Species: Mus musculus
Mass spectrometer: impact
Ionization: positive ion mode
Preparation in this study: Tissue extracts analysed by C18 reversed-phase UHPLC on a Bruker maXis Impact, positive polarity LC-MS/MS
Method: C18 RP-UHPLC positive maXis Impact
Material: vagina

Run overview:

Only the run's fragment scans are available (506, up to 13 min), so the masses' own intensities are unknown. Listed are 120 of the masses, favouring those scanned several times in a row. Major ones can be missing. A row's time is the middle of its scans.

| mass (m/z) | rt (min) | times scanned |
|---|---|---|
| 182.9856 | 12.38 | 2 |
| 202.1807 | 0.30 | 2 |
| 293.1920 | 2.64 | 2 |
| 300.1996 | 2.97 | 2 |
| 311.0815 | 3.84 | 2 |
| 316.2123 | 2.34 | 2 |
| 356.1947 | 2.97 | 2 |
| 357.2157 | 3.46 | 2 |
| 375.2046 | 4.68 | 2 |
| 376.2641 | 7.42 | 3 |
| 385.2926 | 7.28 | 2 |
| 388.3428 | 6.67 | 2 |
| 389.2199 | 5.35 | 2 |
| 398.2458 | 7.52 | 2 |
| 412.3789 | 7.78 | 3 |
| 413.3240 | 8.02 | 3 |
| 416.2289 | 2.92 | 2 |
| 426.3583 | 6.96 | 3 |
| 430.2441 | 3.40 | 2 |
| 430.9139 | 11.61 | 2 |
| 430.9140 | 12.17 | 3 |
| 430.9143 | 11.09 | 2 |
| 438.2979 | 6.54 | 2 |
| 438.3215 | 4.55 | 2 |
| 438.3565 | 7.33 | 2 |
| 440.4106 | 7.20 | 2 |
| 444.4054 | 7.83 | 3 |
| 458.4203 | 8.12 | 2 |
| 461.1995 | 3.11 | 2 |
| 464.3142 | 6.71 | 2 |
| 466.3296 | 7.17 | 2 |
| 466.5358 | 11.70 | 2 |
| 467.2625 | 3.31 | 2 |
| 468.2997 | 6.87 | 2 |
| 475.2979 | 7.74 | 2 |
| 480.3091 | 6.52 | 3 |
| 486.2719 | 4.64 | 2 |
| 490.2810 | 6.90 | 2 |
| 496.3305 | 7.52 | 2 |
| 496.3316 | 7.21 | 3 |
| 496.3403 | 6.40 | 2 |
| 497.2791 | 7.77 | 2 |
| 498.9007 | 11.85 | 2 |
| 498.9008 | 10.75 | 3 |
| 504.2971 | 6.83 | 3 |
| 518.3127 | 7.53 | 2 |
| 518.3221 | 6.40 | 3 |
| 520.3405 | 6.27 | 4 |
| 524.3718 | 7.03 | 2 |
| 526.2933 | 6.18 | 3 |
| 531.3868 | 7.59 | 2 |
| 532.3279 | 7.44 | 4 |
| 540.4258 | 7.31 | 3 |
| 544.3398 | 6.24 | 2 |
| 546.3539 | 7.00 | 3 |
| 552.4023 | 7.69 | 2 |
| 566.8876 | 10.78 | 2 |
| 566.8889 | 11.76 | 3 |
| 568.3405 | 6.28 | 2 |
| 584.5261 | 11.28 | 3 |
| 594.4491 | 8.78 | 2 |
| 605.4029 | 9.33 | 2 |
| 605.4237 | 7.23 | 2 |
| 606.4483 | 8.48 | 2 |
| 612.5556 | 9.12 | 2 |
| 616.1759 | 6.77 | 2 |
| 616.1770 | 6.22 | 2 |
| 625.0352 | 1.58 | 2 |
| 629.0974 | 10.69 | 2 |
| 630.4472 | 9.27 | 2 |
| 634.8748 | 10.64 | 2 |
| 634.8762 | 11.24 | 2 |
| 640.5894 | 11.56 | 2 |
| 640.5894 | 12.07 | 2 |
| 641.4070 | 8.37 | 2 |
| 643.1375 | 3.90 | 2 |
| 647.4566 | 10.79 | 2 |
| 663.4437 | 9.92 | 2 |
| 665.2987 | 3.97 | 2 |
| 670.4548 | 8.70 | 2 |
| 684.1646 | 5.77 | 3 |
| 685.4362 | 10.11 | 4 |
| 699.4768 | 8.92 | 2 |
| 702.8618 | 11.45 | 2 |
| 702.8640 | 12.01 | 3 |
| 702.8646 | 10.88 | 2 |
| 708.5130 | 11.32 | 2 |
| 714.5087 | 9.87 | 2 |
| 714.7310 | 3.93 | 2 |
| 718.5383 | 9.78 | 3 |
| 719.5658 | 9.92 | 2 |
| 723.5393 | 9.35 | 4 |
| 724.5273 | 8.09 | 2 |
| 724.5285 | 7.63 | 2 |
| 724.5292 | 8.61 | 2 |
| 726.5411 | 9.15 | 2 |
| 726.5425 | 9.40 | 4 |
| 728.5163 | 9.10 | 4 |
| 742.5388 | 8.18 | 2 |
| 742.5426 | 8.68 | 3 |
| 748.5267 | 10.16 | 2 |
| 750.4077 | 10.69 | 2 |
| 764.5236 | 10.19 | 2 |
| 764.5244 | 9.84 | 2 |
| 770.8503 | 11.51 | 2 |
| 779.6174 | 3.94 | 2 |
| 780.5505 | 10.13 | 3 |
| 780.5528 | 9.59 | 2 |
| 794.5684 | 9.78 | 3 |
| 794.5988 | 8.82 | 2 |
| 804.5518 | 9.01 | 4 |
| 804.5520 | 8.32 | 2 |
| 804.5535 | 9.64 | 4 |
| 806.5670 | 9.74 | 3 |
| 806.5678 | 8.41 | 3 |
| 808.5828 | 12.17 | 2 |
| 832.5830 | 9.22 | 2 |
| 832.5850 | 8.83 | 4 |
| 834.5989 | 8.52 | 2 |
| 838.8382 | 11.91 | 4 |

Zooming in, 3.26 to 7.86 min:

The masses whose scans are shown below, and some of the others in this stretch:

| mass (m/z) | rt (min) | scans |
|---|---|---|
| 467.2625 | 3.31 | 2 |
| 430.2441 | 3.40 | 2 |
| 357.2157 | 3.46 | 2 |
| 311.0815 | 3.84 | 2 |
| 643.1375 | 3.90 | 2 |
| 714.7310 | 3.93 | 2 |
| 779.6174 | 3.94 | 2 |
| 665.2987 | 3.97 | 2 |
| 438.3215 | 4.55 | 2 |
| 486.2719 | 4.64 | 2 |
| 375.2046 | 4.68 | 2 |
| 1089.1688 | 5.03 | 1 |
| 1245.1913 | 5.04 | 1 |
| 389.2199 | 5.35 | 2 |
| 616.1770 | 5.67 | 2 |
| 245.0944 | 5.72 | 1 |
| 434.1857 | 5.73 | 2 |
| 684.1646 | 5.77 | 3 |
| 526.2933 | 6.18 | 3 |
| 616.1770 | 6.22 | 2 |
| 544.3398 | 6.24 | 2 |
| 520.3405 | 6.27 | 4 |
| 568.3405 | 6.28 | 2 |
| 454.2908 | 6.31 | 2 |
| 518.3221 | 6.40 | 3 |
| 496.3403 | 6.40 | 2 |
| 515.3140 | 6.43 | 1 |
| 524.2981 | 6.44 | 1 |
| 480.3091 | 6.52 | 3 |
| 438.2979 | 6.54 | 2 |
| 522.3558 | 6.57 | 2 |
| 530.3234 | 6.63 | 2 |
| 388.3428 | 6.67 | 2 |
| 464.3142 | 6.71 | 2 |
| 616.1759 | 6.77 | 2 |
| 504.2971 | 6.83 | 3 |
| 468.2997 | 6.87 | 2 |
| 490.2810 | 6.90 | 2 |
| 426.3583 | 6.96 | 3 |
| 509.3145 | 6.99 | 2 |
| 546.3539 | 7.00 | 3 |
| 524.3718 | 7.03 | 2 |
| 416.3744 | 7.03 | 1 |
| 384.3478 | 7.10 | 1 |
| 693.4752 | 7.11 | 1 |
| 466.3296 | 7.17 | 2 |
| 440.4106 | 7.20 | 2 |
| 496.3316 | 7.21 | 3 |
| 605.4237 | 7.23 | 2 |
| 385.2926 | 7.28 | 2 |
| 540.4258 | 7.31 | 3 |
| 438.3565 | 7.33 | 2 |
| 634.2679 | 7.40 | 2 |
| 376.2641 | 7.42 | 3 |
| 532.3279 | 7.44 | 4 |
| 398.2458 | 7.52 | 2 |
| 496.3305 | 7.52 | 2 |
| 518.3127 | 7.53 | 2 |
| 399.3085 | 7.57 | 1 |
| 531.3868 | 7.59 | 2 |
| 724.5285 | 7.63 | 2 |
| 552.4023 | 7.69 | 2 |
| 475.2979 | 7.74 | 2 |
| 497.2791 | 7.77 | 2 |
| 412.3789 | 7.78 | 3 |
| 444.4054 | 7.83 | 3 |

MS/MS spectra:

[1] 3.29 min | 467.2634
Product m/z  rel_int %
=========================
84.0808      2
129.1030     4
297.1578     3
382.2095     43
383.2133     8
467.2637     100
Best ion formula, uncertain: C24H36N4NaO4+. A better scan would help confirm this.

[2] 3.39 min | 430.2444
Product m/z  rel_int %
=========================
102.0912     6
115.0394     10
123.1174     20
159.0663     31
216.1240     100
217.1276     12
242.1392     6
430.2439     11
[M+H]+ of C21H35NO8, probably COC(=O)CCC(=O)OCCN1C(C)(C)CC(OC(=O)CCC(=O)OC)CC1(C)C.
Candidates for C21H35NO8 [M+H]+, with the chance of each: COC(=O)CCC(=O)OCCN1C(C)(C)CC(OC(=O)CCC(=O)OC)CC1(C)C: 78% | something else: 22%
Fragment ions: 102.0912 C5H12NO+ | 115.0394 C5H7O3+ | 123.1174 C9H15+ | 159.0663 C7H11O4+ | 216.1240 C10H18NO4+ | 242.1392 C12H20NO4+ | 430.2439 C21H36NO8+ precursor

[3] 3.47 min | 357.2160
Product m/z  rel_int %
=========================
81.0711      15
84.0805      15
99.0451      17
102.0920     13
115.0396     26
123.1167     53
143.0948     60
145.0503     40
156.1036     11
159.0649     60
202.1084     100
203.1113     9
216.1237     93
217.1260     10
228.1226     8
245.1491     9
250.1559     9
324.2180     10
Probably not a sample metabolite as such: magnesium adduct ion, MgC17H34N2O2Cl+.

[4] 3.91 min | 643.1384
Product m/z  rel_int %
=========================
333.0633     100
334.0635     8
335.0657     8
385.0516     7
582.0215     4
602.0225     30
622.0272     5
Best ion formula, uncertain: C24H28N8NaO8S2+.

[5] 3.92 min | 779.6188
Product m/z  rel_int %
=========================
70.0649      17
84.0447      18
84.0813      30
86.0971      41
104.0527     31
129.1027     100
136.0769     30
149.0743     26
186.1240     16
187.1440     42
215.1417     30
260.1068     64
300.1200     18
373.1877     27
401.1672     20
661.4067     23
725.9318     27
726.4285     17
Small ions: 129.1027 C6H13N2O+, 86.0971 C5H12N+, 84.0813 C5H10N+, 84.0447 C4H6NO+, 70.0649 C4H8N+. Possible markers: 86.0971 (leucine or isoleucine immonium), 84.0813 (lysine or pipecolate immonium), 84.0447 (glutamate or glutamine fragment). No formula scored well. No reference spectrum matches.

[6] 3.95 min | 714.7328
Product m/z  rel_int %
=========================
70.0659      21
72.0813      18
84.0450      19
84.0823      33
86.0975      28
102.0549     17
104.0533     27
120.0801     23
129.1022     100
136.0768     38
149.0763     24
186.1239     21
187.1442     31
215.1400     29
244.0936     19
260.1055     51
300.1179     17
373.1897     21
Small ions: 129.1022 C6H13N2O+, 102.0549 C4H8NO2+, 84.0450 C4H6NO+, 72.0813 C4H10N+, 70.0659 C4H8N+. Possible markers: 84.0450 (glutamate or glutamine fragment), 70.0659 (proline immonium). No formula scored well. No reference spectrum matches.

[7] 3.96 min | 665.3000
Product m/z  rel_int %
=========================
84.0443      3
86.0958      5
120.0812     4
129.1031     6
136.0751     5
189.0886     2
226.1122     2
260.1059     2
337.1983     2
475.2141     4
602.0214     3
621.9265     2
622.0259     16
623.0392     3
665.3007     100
Small ions: 129.1031 C6H13N2O+, 120.0812 C8H10N+, 84.0443 C4H6NO+. Possible markers: 120.0812 (phenylalanine immonium), 84.0443 (glutamate or glutamine fragment). No formula scored well. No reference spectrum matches.

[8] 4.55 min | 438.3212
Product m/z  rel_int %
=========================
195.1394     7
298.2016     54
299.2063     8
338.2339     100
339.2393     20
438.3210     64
Candidate ion formulas, none certain: C25H44NO5+ 0.54. Assuming C25H44NO5+: assigned ions: 338.2339 C19H32NO4+, 298.2016 C16H28NO4+, 195.1394 C12H19O2+. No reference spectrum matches.

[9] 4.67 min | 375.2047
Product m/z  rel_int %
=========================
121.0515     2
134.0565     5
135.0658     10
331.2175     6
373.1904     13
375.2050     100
Composition C22H28N2NaO2+; not identified further. Another ion of the same compound would help confirm this.

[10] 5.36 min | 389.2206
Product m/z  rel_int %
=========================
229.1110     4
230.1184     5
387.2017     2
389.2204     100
Best ion formula, uncertain: C23H30N2NaO2+. A better scan would help confirm this.
Fragment ions: 229.1110 C14H15NO2+• | 230.1184 C14H16NO2+ | 389.2204 C23H30N2NaO2+ precursor

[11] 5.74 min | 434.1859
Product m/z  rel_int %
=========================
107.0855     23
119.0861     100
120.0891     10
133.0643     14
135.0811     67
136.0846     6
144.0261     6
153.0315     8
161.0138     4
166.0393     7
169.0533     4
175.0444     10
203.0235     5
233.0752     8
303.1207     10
Small ions: 135.0811 C9H11O+, 119.0861 C9H11+, 107.0855 C8H11+. No formula scored well. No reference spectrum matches.

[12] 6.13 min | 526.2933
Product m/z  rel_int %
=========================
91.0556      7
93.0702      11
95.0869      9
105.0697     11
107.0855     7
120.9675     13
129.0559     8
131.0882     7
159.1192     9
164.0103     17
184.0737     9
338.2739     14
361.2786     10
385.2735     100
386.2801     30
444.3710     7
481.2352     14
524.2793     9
Composition C27H45NO7P+; not identified further.

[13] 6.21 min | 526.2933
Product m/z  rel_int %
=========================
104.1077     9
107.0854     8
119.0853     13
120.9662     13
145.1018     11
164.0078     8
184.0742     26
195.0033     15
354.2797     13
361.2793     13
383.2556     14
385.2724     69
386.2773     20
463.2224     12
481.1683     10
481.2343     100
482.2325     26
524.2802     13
Composition C27H45NO7P+; not identified further. A better scan would help confirm this.

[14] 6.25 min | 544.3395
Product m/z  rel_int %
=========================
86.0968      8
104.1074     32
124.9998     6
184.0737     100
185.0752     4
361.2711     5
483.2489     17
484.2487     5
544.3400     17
Probably LPC 20:4, C28H50NO7P, as [M+H]+.
Fragment ions: 86.0968 C5H12N+ | 104.1074 C5H14NO+ | 124.9998 C2H6O4P+ | 544.3400 C28H51NO7P+ precursor

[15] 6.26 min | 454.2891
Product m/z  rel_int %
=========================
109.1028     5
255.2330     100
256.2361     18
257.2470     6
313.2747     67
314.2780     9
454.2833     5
Candidate ion formulas, none certain: C21H41N3NaO6+ 0.11. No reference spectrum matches.

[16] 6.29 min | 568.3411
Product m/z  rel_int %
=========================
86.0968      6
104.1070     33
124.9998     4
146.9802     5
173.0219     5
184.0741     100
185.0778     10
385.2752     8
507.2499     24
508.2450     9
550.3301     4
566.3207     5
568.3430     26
Probably LPC 22:6, C30H50NO7P, as [M+H]+.
Fragment ions: 86.0968 C5H12N+ | 104.1070 C5H14NO+ | 124.9998 C2H6O4P+ | 173.0219 C3H10O6P+ | 385.2752 C25H37O3+ | 550.3301 C30H49NO6P+ | 568.3430 C30H51NO7P+ precursor

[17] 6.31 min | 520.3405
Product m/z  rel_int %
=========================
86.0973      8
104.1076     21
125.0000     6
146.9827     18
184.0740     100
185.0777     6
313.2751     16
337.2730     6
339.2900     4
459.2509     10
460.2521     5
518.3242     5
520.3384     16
A weak lead: LPC 18:2, C26H50NO7P, [M+H]+.
Fragment ions: 86.0973 C5H12N+ | 104.1076 C5H14NO+ | 125.0000 C2H6O4P+ | 313.2751 C19H37O3+ | 339.2900 C21H39O3+ | 520.3384 C26H51NO7P+ precursor

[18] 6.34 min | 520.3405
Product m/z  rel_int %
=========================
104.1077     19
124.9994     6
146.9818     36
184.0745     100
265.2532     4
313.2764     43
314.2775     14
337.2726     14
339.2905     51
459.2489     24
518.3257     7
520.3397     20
A weak lead: LPC 18:2, C26H50NO7P, [M+H]+.
Fragment ions: 104.1077 C5H14NO+ | 124.9994 C2H6O4P+ | 265.2532 C18H33O+ | 339.2905 C21H39O3+ | 520.3397 C26H51NO7P+ precursor

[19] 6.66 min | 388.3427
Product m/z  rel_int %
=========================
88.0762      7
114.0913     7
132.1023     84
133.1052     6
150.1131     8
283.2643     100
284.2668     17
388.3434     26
Likely 2-[bis(2-hydroxyethyl)amino]ethyl hexadecanoate, CCCCCCCCCCCCCCCC(=O)OCCN(CCO)CCO or a close isomer (C22H45NO4, [M+H]+).
Fragment ions: 88.0762 C4H10NO+ | 114.0913 C6H12NO+ | 132.1023 C6H14NO2+ | 150.1131 C6H16NO3+ | 283.2643 C18H35O2+ | 388.3434 C22H46NO4+ precursor

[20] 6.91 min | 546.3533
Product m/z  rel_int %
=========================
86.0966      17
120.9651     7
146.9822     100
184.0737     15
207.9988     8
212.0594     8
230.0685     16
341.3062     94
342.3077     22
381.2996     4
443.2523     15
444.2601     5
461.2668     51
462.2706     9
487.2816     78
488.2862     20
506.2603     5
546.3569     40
Probably LPC 18:0, C26H54NO7P, as [M+Na]+.
Fragment ions: 86.0966 C5H12N+ | 146.9822 C2H5NaO4P+ | 207.9988 C3H8NNaO6P+ | 341.3062 C21H41O3+ | 381.2996 C21H42NaO4+ | 461.2668 C21H43NaO7P+ | 487.2816 C23H45NaO7P+ | 546.3569 C26H54NNaO7P+ precursor

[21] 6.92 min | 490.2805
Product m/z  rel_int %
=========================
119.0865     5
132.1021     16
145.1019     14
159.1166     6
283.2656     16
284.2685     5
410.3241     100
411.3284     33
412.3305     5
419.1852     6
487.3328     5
Likely formula C22H45NO7S ([M+Na]+, ion C22H45NNaO7S+).

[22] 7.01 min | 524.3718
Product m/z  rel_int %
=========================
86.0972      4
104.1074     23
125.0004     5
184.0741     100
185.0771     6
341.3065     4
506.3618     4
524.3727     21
Appears at about the same time as scan 20, and together they fit one molecule, C26H54NO7P, as [M+Na]+ there and [M+H]+ here. [M+H]+ of LPC 18:0, C26H54NO7P (rule-based lipid annotation).
Fragment ions: 86.0972 C5H12N+ | 104.1074 C5H14NO+ | 125.0004 C2H6O4P+ | 341.3065 C21H41O3+ | 506.3618 C26H53NO6P+ | 524.3727 C26H55NO7P+ precursor

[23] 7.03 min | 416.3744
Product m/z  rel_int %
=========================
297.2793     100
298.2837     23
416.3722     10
Best ion formula, uncertain: C24H50NO4+.
Fragment ions: 297.2793 C19H37O2+ | 416.3722 C24H50NO4+ precursor

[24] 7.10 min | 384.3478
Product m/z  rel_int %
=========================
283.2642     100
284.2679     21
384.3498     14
Composition C23H46NO3+; not identified further.
Fragment ions: 283.2642 C18H35O2+ | 384.3498 C23H46NO3+ precursor

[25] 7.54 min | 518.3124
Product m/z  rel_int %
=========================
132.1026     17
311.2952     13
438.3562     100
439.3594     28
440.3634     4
Likely formula C24H49NO7S ([M+Na]+, ion C24H49NNaO7S+).
Candidates for C24H49NO7S [M+Na]+, with the chance of each: CCCCCCCCCCCCCCCCCC(=O)OCCN(CCO)CCOS(=O)(=O)O (in silico): 21% | something else: 79%
Fragment ions: 132.1026 C6H14NO2+ | 311.2952 C20H39O2+ | 438.3562 C24H49NNaO4+

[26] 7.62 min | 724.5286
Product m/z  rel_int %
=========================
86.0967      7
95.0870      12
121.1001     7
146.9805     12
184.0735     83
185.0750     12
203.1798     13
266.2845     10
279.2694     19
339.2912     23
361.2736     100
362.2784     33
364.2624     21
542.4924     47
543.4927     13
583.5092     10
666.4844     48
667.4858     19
Composition C41H75NO7P+; not identified further.

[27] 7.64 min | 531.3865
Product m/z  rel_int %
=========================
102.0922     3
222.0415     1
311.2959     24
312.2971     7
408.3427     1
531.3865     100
Best ion formula, uncertain: C27H56NaO8+. Another ion of the same compound would help confirm this.
Fragment ions: 311.2959 C20H39O2+ | 531.3865 C27H56NaO8+ precursor

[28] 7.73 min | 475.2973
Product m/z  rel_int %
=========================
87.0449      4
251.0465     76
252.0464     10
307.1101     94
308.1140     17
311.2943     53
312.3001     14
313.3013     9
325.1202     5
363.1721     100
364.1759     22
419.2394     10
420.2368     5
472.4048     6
Likely formula C28H43O4P ([M+H]+, ion C28H44O4P+).

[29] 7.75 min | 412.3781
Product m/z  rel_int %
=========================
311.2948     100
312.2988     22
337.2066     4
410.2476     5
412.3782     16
Best ion formula, uncertain: C25H50NO3+.
Candidates for C25H50NO3 [M]+, with the chance of each: 2-(4-methylmorpholin-4-ium-4-yl)ethyl octadecanoate, CCCCCCCCCCCCCCCCCC(=O)OCC[N+]1(C)CCOCC1: 24% | something else: 76%
Fragment ions: 311.2948 C20H39O2+ | 412.3782 C25H50NO3+ precursor

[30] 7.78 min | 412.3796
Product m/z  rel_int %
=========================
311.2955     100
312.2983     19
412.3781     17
Best ion formula, uncertain: C25H50NO3+.
Candidates for C25H50NO3 [M]+, with the chance of each: 2-(4-methylmorpholin-4-ium-4-yl)ethyl octadecanoate, CCCCCCCCCCCCCCCCCC(=O)OCC[N+]1(C)CCOCC1: 24% | something else: 76%
Fragment ions: 311.2955 C20H39O2+ | 412.3781 C25H50NO3+ precursor

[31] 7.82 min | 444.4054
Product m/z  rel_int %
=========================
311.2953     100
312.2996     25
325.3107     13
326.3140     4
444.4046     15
Best ion formula, uncertain: C26H54NO4+.
Candidates for C26H54NO4 [M]+, with the chance of each: CCCCCCCCCCCCCCCCCC(=O)OCC[N+](C)(C)CCOCCO (in silico): 11% | something else: 89%
Fragment ions: 311.2953 C20H39O2+ | 325.3107 C21H41O2+ | 444.4046 C26H54NO4+ precursor

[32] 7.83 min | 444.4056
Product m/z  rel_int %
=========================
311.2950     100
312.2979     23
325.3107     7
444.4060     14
Best ion formula, uncertain: C26H54NO4+.
Candidates for C26H54NO4 [M]+, with the chance of each: CCCCCCCCCCCCCCCCCC(=O)OCC[N+](C)(C)CCOCCO (in silico): 11% | something else: 89%
Fragment ions: 311.2950 C20H39O2+ | 325.3107 C21H41O2+ | 444.4060 C26H54NO4+ precursor

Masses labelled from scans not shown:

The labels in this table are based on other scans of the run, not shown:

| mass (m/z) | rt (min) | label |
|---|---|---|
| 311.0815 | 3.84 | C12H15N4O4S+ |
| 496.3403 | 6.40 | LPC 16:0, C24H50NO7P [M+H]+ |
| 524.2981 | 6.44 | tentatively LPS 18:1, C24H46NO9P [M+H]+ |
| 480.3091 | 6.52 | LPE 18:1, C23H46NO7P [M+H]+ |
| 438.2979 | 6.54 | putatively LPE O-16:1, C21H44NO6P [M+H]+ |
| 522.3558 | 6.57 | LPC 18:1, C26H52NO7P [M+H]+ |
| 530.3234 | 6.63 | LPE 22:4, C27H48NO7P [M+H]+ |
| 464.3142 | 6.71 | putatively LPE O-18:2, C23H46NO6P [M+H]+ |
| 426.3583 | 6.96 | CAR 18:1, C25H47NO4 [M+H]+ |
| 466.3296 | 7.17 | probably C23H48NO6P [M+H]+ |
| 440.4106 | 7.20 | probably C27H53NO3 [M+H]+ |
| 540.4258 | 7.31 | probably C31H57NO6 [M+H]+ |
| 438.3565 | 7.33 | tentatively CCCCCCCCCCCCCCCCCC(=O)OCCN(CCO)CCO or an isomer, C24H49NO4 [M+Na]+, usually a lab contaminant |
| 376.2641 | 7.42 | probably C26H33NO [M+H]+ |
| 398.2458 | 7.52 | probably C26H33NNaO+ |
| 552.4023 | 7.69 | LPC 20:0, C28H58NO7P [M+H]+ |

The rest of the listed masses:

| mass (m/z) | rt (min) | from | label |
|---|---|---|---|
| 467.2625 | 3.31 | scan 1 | tentatively C24H36N4NaO4+ |
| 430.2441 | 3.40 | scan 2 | likely COC(=O)CCC(=O)OCCN1C(C)(C)CC(OC(=O)CCC(=O)OC)CC1(C)C, C21H35NO8 [M+H]+, usually a lab contaminant |
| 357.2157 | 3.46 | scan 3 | probably a magnesium adduct ion |
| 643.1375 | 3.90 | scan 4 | tentatively C24H28N8NaO8S2+ |
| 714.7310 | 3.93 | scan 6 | no label |
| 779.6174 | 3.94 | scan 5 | no label |
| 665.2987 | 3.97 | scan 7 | no label |
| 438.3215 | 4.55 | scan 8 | no label |
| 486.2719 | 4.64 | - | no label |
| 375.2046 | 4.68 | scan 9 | probably C22H28N2NaO2+ |
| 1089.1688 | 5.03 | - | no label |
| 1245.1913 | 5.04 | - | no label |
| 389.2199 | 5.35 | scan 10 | tentatively C23H30N2NaO2+ |
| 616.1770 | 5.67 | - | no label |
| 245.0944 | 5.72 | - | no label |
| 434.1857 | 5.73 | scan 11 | no label |
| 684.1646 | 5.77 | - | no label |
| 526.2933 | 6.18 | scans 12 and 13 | probably C27H45NO7P+ |
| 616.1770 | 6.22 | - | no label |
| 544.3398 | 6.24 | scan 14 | likely LPC 20:4, C28H50NO7P [M+H]+ |
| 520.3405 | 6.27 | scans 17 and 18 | tentatively LPC 18:2, C26H50NO7P [M+H]+ |
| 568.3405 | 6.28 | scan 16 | likely LPC 22:6, C30H50NO7P [M+H]+ |
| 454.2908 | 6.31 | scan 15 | no label |
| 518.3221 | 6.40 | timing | probably [M+Na]+ of the molecule that gives 496.3403 (LPC 16:0) |
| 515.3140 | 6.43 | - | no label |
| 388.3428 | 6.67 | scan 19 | likely 2-[bis(2-hydroxyethyl)amino]ethyl hexadecanoate or an isomer, C22H45NO4 [M+H]+, usually a lab contaminant |
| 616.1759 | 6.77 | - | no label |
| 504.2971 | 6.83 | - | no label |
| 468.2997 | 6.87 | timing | probably [M+H]+ of the molecule that gives 490.2810 (C22H45NO7S) |
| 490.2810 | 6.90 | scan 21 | probably C22H45NO7S [M+Na]+ |
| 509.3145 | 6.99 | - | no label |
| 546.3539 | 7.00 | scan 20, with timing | probably [M+Na]+ of the molecule that gives 524.3718 (LPC 18:0) |
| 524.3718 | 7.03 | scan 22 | LPC 18:0, C26H54NO7P [M+H]+ |
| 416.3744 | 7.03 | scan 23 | tentatively C24H50NO4+ |
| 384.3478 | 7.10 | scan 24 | C23H46NO3+ |
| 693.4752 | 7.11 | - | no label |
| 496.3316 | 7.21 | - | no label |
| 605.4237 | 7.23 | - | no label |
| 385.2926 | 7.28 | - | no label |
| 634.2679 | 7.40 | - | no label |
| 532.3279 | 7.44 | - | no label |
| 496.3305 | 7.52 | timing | probably [M+H]+ of the molecule that gives 518.3127 (C24H49NO7S) |
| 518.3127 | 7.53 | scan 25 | probably C24H49NO7S [M+Na]+ |
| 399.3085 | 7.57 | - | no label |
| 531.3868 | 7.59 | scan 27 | tentatively C27H56NaO8+ |
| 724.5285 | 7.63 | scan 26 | probably C41H75NO7P+ |
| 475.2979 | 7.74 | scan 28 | probably C28H43O4P [M+H]+ |
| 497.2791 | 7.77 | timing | probably [M+Na]+ of the molecule that gives 475.2979 (C28H43O4P) |
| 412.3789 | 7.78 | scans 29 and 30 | tentatively C25H50NO3+ |
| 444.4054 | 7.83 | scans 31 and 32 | tentatively C26H54NO4+ |

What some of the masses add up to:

- At 6.40 min, 2 masses probably come from one molecule, LPC 16:0 (C24H50NO7P): 496.3403 [M+H]+ and 518.3221 [M+Na]+.
- At 6.90 min, 2 masses probably come from one molecule, C22H45NO7S: 490.2810 [M+Na]+ and 468.2997 [M+H]+.
- At 7.03 min, 2 masses probably come from one molecule, LPC 18:0 (C26H54NO7P): 524.3718 [M+H]+ and 546.3539 [M+Na]+.
- At 7.53 min, 2 masses probably come from one molecule, C24H49NO7S: 518.3127 [M+Na]+ and 496.3305 [M+H]+.
- At 7.74 min, 2 masses probably come from one molecule, C28H43O4P: 475.2979 [M+H]+ and 497.2791 [M+Na]+.